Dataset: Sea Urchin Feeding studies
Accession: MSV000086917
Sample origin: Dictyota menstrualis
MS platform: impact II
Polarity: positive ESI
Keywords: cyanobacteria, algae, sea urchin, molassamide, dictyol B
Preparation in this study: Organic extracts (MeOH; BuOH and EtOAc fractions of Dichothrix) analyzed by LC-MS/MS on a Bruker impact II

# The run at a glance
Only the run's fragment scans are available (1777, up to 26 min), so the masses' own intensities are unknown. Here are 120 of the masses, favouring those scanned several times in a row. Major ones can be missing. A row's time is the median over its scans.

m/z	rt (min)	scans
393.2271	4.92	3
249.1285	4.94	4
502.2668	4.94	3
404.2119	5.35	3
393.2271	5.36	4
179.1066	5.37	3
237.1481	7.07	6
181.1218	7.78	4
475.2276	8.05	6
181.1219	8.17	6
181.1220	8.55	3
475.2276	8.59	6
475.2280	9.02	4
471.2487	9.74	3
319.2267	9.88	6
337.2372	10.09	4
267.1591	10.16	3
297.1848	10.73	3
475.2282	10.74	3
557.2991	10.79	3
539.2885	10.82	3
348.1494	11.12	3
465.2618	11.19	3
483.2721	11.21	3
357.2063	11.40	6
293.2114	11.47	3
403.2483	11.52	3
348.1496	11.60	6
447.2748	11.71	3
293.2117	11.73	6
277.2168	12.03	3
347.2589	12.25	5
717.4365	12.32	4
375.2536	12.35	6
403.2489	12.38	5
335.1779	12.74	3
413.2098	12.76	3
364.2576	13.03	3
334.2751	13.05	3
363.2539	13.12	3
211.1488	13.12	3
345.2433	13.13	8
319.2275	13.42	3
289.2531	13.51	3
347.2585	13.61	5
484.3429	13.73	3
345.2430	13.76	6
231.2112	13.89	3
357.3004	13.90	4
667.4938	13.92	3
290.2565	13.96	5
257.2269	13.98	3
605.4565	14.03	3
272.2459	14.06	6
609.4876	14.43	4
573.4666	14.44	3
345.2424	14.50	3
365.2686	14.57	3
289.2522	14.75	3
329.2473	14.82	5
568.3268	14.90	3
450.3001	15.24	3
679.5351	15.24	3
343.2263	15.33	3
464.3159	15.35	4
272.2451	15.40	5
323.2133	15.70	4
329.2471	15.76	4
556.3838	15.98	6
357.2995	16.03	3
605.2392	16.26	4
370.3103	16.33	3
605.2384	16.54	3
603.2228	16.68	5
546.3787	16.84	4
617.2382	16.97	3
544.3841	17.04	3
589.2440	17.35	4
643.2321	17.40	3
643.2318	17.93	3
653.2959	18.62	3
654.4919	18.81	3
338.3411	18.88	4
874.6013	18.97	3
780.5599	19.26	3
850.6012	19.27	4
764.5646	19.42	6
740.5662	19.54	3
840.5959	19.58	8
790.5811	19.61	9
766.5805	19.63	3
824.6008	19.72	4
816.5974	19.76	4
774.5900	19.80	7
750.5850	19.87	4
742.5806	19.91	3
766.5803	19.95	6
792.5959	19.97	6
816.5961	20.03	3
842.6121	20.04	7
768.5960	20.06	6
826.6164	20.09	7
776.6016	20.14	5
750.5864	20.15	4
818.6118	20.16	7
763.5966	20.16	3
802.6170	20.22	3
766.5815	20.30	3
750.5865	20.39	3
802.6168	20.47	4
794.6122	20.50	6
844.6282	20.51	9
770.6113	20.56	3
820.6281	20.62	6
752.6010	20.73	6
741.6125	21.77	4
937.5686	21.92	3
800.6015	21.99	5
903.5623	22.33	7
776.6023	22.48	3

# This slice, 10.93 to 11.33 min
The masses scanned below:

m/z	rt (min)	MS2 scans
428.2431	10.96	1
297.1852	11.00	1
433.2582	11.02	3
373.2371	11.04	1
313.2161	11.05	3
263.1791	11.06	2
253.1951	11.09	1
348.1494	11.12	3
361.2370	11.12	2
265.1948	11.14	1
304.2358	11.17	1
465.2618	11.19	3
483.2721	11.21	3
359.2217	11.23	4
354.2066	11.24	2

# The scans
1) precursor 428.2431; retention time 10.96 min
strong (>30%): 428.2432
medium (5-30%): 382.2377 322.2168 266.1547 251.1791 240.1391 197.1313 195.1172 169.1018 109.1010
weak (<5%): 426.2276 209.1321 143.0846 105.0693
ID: Ion formula C25H34NO5+; adduct and structure open.
Peak assignments: 428.2432 precursor | 382.2377 C24H32NO3+ (loss of CH2O2) | 322.2168 C22H28NO+ (loss of C3H6O4) | 266.1547 C18H20NO+ (loss of C7H14O4) | 251.1791 C19H23+ (loss of C6H11NO5) | 209.1321 C16H17+ | 197.1313 C15H17+ | 195.1172 C15H15+ | 143.0846 C11H11+ | 109.1010 C8H13+ | 105.0693 C8H9+

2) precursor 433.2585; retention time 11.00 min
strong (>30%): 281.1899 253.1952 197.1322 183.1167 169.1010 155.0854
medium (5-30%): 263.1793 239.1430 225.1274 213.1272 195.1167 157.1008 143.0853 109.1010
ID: Ion formula C25H37O6+; adduct and structure open.
Peak assignments: 281.1899 C20H25O+ (loss of C5H12O5) | 253.1952 C19H25+ (loss of C6H12O6) | 239.1430 C17H19O+ (loss of C8H18O5) | 225.1274 C16H17O+ | 213.1272 C15H17O+ | 197.1322 C15H17+ | 195.1167 C15H15+ | 155.0854 C12H11+ | 143.0853 C11H11+ | 109.1010 C8H13+

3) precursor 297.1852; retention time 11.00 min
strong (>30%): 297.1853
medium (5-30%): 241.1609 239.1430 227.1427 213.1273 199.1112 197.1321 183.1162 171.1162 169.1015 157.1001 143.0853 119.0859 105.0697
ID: Ion formula C20H25O2+; adduct and structure open.
Peak assignments: 297.1853 precursor | 239.1430 C17H19O+ (loss of C3H6O) | 227.1427 C16H19O+ (loss of C4H6O) | 213.1273 C15H17O+ (loss of C5H8O) | 199.1112 C14H15O+ (loss of C6H10O) | 197.1321 C15H17+ (loss of C5H8O2) | 143.0853 C11H11+ (loss of C9H14O2) | 119.0859 C9H11+ (loss of C11H14O2) | 105.0697 C8H9+ (loss of C12H16O2)

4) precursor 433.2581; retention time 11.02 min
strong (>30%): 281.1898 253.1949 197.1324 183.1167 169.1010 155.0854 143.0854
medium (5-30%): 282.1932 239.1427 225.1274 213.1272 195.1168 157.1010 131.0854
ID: Ion formula C25H37O6+; adduct and structure open.
Peak assignments: 281.1898 C20H25O+ (loss of C5H12O5) | 253.1949 C19H25+ (loss of C6H12O6) | 239.1427 C17H19O+ (loss of C8H18O5) | 225.1274 C16H17O+ | 213.1272 C15H17O+ | 197.1324 C15H17+ | 195.1168 C15H15+ | 155.0854 C12H11+ | 143.0854 C11H11+

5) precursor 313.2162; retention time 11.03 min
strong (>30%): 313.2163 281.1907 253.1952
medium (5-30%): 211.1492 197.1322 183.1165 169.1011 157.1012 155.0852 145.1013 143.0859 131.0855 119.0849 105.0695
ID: Ion formula C21H29O2+; adduct and structure open.
Peak assignments: 313.2163 precursor | 281.1907 C20H25O+ (loss of CH4O) | 253.1952 C19H25+ (loss of C2H4O2) | 197.1322 C15H17+ (loss of C6H12O2) | 155.0852 C12H11+ (loss of C9H18O2) | 143.0859 C11H11+ (loss of C10H18O2) | 119.0849 C9H11+ (loss of C12H18O2) | 105.0695 C8H9+

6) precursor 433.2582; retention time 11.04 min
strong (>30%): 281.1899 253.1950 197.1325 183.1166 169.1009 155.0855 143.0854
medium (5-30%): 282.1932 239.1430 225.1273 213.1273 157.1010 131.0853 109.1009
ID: Ion formula C25H37O6+; adduct and structure open.
Peak assignments: 281.1899 C20H25O+ (loss of C5H12O5) | 253.1950 C19H25+ (loss of C6H12O6) | 239.1430 C17H19O+ (loss of C8H18O5) | 225.1273 C16H17O+ | 213.1273 C15H17O+ | 197.1325 C15H17+ | 155.0855 C12H11+ | 143.0854 C11H11+ | 109.1009 C8H13+

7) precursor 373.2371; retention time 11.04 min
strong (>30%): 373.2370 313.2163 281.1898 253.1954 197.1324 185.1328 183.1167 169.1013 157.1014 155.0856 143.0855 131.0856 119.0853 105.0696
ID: Ion formula C23H33O4+; adduct and structure open.
Peak assignments: 373.2370 precursor | 313.2163 C21H29O2+ (loss of C2H4O2) | 281.1898 C20H25O+ (loss of C3H8O3) | 253.1954 C19H25+ (loss of C4H8O4) | 197.1324 C15H17+ (loss of C8H16O4) | 155.0856 C12H11+ | 143.0855 C11H11+ | 119.0853 C9H11+ | 105.0696 C8H9+

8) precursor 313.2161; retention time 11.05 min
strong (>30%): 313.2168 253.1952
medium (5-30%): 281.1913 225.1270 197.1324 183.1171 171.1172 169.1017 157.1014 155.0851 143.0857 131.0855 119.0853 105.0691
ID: Ion formula C21H29O2+; adduct and structure open.
Peak assignments: 313.2168 precursor | 253.1952 C19H25+ (loss of C2H4O2) | 225.1270 C16H17O+ (loss of C5H12O) | 197.1324 C15H17+ (loss of C6H12O2) | 155.0851 C12H11+ (loss of C9H18O2) | 143.0857 C11H11+ (loss of C10H18O2) | 119.0853 C9H11+ (loss of C12H18O2) | 105.0691 C8H9+

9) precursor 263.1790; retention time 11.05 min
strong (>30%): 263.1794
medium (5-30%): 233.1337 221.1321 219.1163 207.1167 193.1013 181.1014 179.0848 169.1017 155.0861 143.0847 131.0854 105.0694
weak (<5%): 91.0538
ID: Ion formula probably C20H23+. Another ion of the same compound would help confirm this.
Peak assignments: 263.1794 precursor | 221.1321 C17H17+ (loss of C3H6) | 219.1163 C17H15+ (loss of C3H8) | 207.1167 C16H15+ (loss of C4H8) | 193.1013 C15H13+ (loss of C5H10) | 181.1014 C14H13+ (loss of C6H10) | 179.0848 C14H11+ (loss of C6H12) | 155.0861 C12H11+ (loss of C8H12) | 143.0847 C11H11+ (loss of C9H12) | 105.0694 C8H9+ (loss of C12H14) | 91.0538 C7H7+ (loss of C13H16)

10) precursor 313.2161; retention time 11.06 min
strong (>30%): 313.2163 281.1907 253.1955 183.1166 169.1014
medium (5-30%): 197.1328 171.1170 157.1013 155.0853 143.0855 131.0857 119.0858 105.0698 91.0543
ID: Ion formula C21H29O2+; adduct and structure open.
Peak assignments: 313.2163 precursor | 281.1907 C20H25O+ (loss of CH4O) | 253.1955 C19H25+ (loss of C2H4O2) | 197.1328 C15H17+ (loss of C6H12O2) | 155.0853 C12H11+ (loss of C9H18O2) | 143.0855 C11H11+ (loss of C10H18O2) | 119.0858 C9H11+ (loss of C12H18O2) | 105.0698 C8H9+ | 91.0543 C7H7+

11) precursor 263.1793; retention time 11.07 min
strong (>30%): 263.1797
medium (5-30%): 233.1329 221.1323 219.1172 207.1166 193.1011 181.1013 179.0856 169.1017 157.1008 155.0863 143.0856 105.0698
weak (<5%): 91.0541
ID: Ion formula C20H23+; adduct and structure open. Another ion of the same compound would help confirm this.
Peak assignments: 263.1797 precursor | 233.1329 C18H17+ (loss of C2H6) | 221.1323 C17H17+ (loss of C3H6) | 219.1172 C17H15+ (loss of C3H8) | 207.1166 C16H15+ (loss of C4H8) | 193.1011 C15H13+ (loss of C5H10) | 181.1013 C14H13+ (loss of C6H10) | 179.0856 C14H11+ (loss of C6H12) | 143.0856 C11H11+ (loss of C9H12) | 105.0698 C8H9+ (loss of C12H14) | 91.0541 C7H7+ (loss of C13H16)

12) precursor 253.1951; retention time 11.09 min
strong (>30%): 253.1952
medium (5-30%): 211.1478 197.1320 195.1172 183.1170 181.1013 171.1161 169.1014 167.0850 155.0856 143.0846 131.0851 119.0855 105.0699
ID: Ion formula C19H25+; adduct and structure open.
Peak assignments: 253.1952 precursor | 211.1478 C16H19+ (loss of C3H6) | 197.1320 C15H17+ (loss of C4H8) | 195.1172 C15H15+ (loss of C4H10) | 181.1013 C14H13+ (loss of C5H12) | 167.0850 C13H11+ (loss of C6H14) | 155.0856 C12H11+ (loss of C7H14) | 143.0846 C11H11+ (loss of C8H14) | 119.0855 C9H11+ (loss of C10H14) | 105.0699 C8H9+ (loss of C11H16)

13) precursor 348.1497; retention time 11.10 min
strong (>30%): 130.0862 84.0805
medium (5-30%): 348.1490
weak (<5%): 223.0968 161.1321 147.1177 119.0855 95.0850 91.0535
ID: Low-mass fragments fit 130.0862 C6H12NO2+, 84.0805 C5H10N+. Commonly read as 84.0805 (lysine or pipecolate immonium), though other structures fit. Formula: undetermined. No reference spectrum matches.

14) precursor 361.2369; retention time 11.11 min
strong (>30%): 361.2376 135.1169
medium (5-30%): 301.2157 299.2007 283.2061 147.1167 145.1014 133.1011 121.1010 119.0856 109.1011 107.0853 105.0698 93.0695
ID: Ion formula C22H33O4+; adduct and structure open.
Peak assignments: 361.2376 precursor | 301.2157 C20H29O2+ (loss of C2H4O2) | 299.2007 C20H27O2+ (loss of C2H6O2) | 283.2061 C20H27O+ (loss of C2H6O3) | 135.1169 C10H15+ | 119.0856 C9H11+ | 109.1011 C8H13+ | 107.0853 C8H11+ | 105.0698 C8H9+ | 93.0695 C7H9+

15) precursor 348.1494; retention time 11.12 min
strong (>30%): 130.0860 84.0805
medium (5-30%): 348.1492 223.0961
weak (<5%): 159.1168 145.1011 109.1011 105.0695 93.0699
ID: Low-mass fragments fit 130.0860 C6H12NO2+, 84.0805 C5H10N+. Commonly read as 84.0805 (lysine or pipecolate immonium), though other structures fit. Formula: undetermined. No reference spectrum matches.

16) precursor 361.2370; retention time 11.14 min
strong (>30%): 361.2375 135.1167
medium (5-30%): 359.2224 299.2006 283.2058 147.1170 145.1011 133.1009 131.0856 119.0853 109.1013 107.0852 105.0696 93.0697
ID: Ion formula C22H33O4+; adduct and structure open.
Peak assignments: 361.2375 precursor | 299.2006 C20H27O2+ (loss of C2H6O2) | 283.2058 C20H27O+ (loss of C2H6O3) | 135.1167 C10H15+ | 119.0853 C9H11+ | 109.1013 C8H13+ | 107.0852 C8H11+ | 105.0696 C8H9+ | 93.0697 C7H9+

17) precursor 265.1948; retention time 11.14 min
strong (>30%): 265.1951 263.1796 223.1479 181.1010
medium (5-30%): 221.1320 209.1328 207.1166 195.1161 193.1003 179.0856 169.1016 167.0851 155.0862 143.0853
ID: Ion formula probably C20H25+.
Peak assignments: 265.1951 precursor | 223.1479 C17H19+ (loss of C3H6) | 221.1320 C17H17+ (loss of C3H8) | 209.1328 C16H17+ (loss of C4H8) | 207.1166 C16H15+ (loss of C4H10) | 195.1161 C15H15+ (loss of C5H10) | 193.1003 C15H13+ (loss of C5H12) | 181.1010 C14H13+ (loss of C6H12) | 179.0856 C14H11+ (loss of C6H14) | 167.0851 C13H11+ (loss of C7H14) | 143.0853 C11H11+ (loss of C9H14)

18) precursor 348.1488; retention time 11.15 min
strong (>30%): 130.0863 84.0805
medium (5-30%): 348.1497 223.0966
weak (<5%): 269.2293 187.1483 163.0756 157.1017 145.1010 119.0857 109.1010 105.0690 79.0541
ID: Low-mass fragments fit 130.0863 C6H12NO2+, 84.0805 C5H10N+. Commonly read as 84.0805 (lysine or pipecolate immonium), though other structures fit. Formula: undetermined. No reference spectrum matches.

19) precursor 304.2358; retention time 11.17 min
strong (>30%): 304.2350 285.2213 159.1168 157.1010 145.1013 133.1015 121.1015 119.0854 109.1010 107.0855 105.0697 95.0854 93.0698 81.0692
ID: Low-mass fragments fit 109.1010 C8H13+, 107.0855 C8H11+, 95.0854 C7H11+, 93.0698 C7H9+, 81.0692 C6H9+. Formula: undetermined. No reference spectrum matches.

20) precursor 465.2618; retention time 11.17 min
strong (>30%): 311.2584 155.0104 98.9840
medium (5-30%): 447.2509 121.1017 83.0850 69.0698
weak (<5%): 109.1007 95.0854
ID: Tentatively the lipid LPG 16:1 (C22H43O9P, [M+H-H2O]+).
Peak assignments: 447.2509 C22H40O7P+ (loss of H2O) | 311.2584 C19H35O3+ (loss of C3H7O5P) | 155.0104 C3H8O5P+ | 109.1007 C8H13+ | 98.9840 H4O4P+ | 95.0854 C7H11+ | 83.0850 C6H11+ | 69.0698 C5H9+

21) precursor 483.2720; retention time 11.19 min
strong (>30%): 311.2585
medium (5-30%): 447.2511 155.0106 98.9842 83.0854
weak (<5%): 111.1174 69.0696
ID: Elutes with scan 20, and together they fit one molecule, C22H43O9P, as [M+H-H2O]+ there and [M+H]+ here. So this ion is probably C22H44O9P+.
Peak assignments: 447.2511 C22H40O7P+ (loss of 2 H2O) | 311.2585 C19H35O3+ (loss of C3H9O6P) | 155.0106 C3H8O5P+ | 98.9842 H4O4P+ | 83.0854 C6H11+

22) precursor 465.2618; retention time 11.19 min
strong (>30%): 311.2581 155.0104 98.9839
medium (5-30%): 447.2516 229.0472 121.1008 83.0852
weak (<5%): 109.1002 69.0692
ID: Tentatively the lipid LPG 16:1 (C22H43O9P, [M+H-H2O]+).
Peak assignments: 447.2516 C22H40O7P+ (loss of H2O) | 311.2581 C19H35O3+ (loss of C3H7O5P) | 229.0472 C6H14O7P+ | 155.0104 C3H8O5P+ | 109.1002 C8H13+ | 98.9839 H4O4P+ | 83.0852 C6H11+ | 69.0692 C5H9+

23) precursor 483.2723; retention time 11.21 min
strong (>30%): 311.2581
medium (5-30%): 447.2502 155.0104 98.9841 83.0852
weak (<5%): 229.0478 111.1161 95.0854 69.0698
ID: Comes out with scan 20, and together they fit one molecule, C22H43O9P, as [M+H-H2O]+ there and [M+H]+ here. So this ion is probably C22H44O9P+.
Peak assignments: 447.2502 C22H40O7P+ (loss of 2 H2O) | 311.2581 C19H35O3+ (loss of C3H9O6P) | 155.0104 C3H8O5P+ | 98.9841 H4O4P+ | 83.0852 C6H11+

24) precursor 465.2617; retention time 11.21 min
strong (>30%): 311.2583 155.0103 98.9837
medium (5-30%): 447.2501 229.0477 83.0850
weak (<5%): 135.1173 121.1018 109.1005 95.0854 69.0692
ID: Tentatively the lipid LPG 16:1 (C22H43O9P, [M+H-H2O]+).
Peak assignments: 447.2501 C22H40O7P+ (loss of H2O) | 311.2583 C19H35O3+ (loss of C3H7O5P) | 229.0477 C6H14O7P+ | 155.0103 C3H8O5P+ | 98.9837 H4O4P+ | 83.0850 C6H11+

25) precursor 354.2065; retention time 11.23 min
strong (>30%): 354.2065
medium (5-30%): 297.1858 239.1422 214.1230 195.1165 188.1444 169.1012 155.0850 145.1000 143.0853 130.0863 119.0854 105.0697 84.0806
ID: Ion formula probably C22H28NO3+.
Peak assignments: 354.2065 precursor | 239.1422 C17H19O+ (loss of C5H9NO2) | 214.1230 C14H16NO+ (loss of C8H12O2) | 195.1165 C15H15+ (loss of C7H13NO3) | 155.0850 C12H11+ (loss of C10H17NO3) | 143.0853 C11H11+ | 130.0863 C6H12NO2+ | 119.0854 C9H11+ | 105.0697 C8H9+ | 84.0806 C5H10N+

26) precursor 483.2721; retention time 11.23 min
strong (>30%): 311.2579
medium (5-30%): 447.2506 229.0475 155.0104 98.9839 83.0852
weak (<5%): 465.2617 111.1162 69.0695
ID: Elutes with scan 20, and the two masses fit one molecule, C22H43O9P, as [M+H-H2O]+ there and [M+H]+ here. That would make the ion C22H44O9P+.
Peak assignments: 447.2506 C22H40O7P+ (loss of 2 H2O) | 311.2579 C19H35O3+ (loss of C3H9O6P) | 229.0475 C6H14O7P+ | 155.0104 C3H8O5P+ | 98.9839 H4O4P+ | 83.0852 C6H11+

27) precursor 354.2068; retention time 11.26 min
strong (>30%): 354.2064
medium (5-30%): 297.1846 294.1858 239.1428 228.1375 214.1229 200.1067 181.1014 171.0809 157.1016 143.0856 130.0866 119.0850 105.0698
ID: Ion formula probably C22H28NO3+.
Peak assignments: 354.2064 precursor | 297.1846 C20H25O2+ (loss of C2H3NO) | 294.1858 C20H24NO+ (loss of C2H4O2) | 239.1428 C17H19O+ (loss of C5H9NO2) | 228.1375 C15H18NO+ (loss of C7H10O2) | 214.1229 C14H16NO+ (loss of C8H12O2) | 200.1067 C13H14NO+ (loss of C9H14O2) | 181.1014 C14H13+ (loss of C8H15NO3) | 171.0809 C12H11O+ (loss of C10H17NO2) | 143.0856 C11H11+ | 130.0866 C6H12NO2+ | 119.0850 C9H11+ | 105.0698 C8H9+

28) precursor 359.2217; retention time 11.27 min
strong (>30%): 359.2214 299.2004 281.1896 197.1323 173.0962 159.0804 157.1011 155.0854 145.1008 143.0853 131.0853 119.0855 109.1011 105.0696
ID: Ion formula C22H31O4+; adduct and structure open.
Peak assignments: 359.2214 precursor | 299.2004 C20H27O2+ (loss of C2H4O2) | 281.1896 C20H25O+ (loss of C2H6O3) | 197.1323 C15H17+ (loss of C7H14O4) | 173.0962 C12H13O+ (loss of C10H18O3) | 159.0804 C11H11O+ | 155.0854 C12H11+ | 143.0853 C11H11+ | 119.0855 C9H11+ | 109.1011 C8H13+ | 105.0696 C8H9+

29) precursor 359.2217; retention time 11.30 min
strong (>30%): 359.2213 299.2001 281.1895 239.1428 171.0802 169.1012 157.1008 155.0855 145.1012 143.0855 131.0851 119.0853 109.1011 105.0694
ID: Ion formula C22H31O4+; adduct and structure open.
Peak assignments: 359.2213 precursor | 299.2001 C20H27O2+ (loss of C2H4O2) | 281.1895 C20H25O+ (loss of C2H6O3) | 239.1428 C17H19O+ (loss of C5H12O3) | 171.0802 C12H11O+ (loss of C10H20O3) | 155.0855 C12H11+ | 143.0855 C11H11+ | 119.0853 C9H11+ | 109.1011 C8H13+ | 105.0694 C8H9+

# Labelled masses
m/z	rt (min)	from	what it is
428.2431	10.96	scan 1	C25H34NO5+
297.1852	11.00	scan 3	C20H25O2+
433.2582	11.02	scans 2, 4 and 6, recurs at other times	C25H37O6+ (perhaps background, or a peak's tail)
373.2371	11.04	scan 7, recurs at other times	C23H33O4+ (perhaps background, or a peak's tail)
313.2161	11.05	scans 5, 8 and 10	C21H29O2+
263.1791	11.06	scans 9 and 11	tentatively C20H23+
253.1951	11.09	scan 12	C19H25+
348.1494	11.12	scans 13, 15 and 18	unknown
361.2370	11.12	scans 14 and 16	C22H33O4+
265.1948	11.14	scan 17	tentatively C20H25+
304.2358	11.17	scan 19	unknown
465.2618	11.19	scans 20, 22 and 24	tentatively LPG 16:1, C22H43O9P [M+H-H2O]+
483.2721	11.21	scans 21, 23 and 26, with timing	probably [M+H]+ of the molecule that gives 465.2618 (tentatively LPG 16:1)
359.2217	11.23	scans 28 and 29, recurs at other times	C22H31O4+ (perhaps background, or a peak's tail)
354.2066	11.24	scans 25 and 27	tentatively C22H28NO3+

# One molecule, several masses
- At 11.19 min, 2 masses probably come from one molecule, tentatively LPG 16:1 (C22H43O9P): 465.2618 [M+H-H2O]+ and 483.2721 [M+H]+.